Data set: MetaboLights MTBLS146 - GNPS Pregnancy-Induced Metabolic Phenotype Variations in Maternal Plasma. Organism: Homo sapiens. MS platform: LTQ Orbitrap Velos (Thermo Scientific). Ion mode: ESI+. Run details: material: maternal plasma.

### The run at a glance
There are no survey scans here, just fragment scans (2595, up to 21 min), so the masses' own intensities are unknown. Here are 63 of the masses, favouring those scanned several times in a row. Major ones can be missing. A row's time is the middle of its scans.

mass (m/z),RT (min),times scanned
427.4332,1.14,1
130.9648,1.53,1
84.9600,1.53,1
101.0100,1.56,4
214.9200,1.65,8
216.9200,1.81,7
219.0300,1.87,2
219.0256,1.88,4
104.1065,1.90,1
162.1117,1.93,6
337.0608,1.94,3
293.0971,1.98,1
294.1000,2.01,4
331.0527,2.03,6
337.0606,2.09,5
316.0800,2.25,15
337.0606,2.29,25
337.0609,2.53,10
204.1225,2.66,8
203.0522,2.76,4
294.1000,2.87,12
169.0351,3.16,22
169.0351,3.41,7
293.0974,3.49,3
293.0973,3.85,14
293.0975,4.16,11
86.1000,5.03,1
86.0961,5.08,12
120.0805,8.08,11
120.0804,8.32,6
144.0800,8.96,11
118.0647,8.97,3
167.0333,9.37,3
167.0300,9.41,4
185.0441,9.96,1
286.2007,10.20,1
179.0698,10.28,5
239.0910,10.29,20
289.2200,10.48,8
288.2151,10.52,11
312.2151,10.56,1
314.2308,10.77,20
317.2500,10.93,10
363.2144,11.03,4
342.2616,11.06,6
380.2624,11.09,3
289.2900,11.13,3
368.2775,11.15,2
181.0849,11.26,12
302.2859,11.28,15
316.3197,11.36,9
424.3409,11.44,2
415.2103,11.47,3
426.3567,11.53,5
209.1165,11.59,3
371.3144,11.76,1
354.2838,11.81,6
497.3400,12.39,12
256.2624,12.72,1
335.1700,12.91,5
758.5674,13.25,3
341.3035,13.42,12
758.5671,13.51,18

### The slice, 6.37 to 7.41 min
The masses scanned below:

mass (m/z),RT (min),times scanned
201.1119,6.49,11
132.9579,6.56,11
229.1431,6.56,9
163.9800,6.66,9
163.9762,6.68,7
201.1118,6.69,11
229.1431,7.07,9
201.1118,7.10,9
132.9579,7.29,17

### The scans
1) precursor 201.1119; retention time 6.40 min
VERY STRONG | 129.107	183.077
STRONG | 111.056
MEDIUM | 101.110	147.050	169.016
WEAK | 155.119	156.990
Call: Best ion formula, uncertain: C10H17O4+. A better scan would help confirm this. Some main peaks are unassigned, so the spectrum may be mixed.

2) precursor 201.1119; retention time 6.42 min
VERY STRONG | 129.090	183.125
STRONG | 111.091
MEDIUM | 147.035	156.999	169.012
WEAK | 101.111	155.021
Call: Best ion formula, uncertain: C10H17O4+. A better scan would help confirm this. Some main peaks are unassigned, so the spectrum may be mixed.

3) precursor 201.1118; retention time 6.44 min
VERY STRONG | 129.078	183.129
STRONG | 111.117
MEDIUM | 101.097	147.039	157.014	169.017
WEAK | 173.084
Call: Best ion formula, uncertain: C10H17O4+. A better scan would help confirm this. Some main peaks are unassigned, so the spectrum may be mixed.

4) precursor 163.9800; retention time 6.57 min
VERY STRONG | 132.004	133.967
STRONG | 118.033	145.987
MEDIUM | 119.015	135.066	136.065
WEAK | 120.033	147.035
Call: Reads as inorganic or metal-containing ion. A better scan would help confirm this. Confidence 0.78.

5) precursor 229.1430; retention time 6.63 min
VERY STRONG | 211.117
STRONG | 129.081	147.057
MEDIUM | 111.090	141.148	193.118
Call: Best ion formula, uncertain: C12H21O4+. A better scan would help confirm this. Some main peaks are unassigned, so the spectrum may be mixed.

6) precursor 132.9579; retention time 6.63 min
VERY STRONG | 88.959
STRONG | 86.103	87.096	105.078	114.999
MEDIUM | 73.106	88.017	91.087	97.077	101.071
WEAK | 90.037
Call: Reads as inorganic or metal-containing ion. A better scan would help confirm this. Confidence 0.78.

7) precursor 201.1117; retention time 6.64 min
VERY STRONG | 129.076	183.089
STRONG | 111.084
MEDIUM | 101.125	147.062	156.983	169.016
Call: Best ion formula, uncertain: C10H17O4+. A better scan would help confirm this. Some main peaks are unassigned, so the spectrum may be mixed.

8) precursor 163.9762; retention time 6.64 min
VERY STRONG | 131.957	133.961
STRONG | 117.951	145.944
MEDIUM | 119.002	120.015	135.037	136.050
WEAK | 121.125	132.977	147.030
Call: Reads as inorganic or metal-containing ion. A better scan would help confirm this. Confidence 0.68.

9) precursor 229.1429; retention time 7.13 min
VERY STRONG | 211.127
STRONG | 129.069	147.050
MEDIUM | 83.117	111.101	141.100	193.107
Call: Best ion formula, uncertain: C12H21O4+. A better scan would help confirm this. Some main peaks are unassigned, so the spectrum may be mixed.

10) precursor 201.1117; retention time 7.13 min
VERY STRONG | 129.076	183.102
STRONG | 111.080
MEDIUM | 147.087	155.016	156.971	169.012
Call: Best ion formula, uncertain: C10H17O4+. A better scan would help confirm this. Confidence 0.78.

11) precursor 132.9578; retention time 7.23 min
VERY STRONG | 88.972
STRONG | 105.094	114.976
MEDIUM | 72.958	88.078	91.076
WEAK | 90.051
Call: Reads as inorganic or metal-containing ion. A better scan would help confirm this. Confidence 0.63.

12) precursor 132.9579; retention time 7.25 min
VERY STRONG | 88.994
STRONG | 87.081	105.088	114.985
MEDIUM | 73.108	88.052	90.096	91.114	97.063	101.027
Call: Reads as inorganic or metal-containing ion. A better scan would help confirm this. Confidence 0.59.

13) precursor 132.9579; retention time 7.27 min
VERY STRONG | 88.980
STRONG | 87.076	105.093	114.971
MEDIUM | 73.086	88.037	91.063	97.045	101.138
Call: Reads as inorganic or metal-containing ion. A better scan would help confirm this. Confidence 0.73.

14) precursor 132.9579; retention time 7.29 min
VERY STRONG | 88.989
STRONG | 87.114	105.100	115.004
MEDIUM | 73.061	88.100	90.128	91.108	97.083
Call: Reads as inorganic or metal-containing ion. A better scan would help confirm this. Confidence 0.76.

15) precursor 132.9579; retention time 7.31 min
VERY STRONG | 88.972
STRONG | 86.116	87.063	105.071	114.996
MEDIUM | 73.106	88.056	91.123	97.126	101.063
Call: Reads as inorganic or metal-containing ion. A better scan would help confirm this. Confidence 0.75.

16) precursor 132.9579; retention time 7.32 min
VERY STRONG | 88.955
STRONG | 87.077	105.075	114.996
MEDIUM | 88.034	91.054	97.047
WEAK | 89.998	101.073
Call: Reads as inorganic or metal-containing ion. A better scan would help confirm this. Confidence 0.70.

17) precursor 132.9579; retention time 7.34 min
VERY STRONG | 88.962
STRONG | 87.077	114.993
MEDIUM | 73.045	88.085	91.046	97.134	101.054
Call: Reads as inorganic or metal-containing ion. A better scan would help confirm this. Confidence 0.72.

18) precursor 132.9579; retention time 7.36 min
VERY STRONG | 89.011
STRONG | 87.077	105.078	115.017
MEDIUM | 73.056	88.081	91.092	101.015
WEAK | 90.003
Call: Reads as inorganic or metal-containing ion. A better scan would help confirm this. Confidence 0.75.

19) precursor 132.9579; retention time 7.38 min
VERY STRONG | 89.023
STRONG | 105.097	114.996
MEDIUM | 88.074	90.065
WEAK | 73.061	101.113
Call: Reads as inorganic or metal-containing ion. A better scan would help confirm this. Confidence 0.67.

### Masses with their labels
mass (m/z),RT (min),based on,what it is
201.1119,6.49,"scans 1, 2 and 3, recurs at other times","tentatively C10H17O4+ (the spectrum may be mixed) (perhaps background, or a peak's tail)"
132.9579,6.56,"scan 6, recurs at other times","probably an inorganic or metal-containing ion (perhaps background, or a peak's tail)"
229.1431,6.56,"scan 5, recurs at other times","tentatively C12H21O4+ (the spectrum may be mixed) (perhaps background, or a peak's tail)"
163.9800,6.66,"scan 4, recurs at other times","probably an inorganic or metal-containing ion (perhaps background, or a peak's tail)"
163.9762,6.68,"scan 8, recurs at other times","probably an inorganic or metal-containing ion (perhaps background, or a peak's tail)"
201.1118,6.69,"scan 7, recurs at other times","tentatively C10H17O4+ (the spectrum may be mixed) (perhaps background, or a peak's tail)"
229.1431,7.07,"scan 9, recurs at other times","tentatively C12H21O4+ (the spectrum may be mixed) (perhaps background, or a peak's tail)"
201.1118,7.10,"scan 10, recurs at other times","tentatively C10H17O4+ (perhaps background, or a peak's tail)"
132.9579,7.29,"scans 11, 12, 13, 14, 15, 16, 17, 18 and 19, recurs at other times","probably an inorganic or metal-containing ion (perhaps background, or a peak's tail)"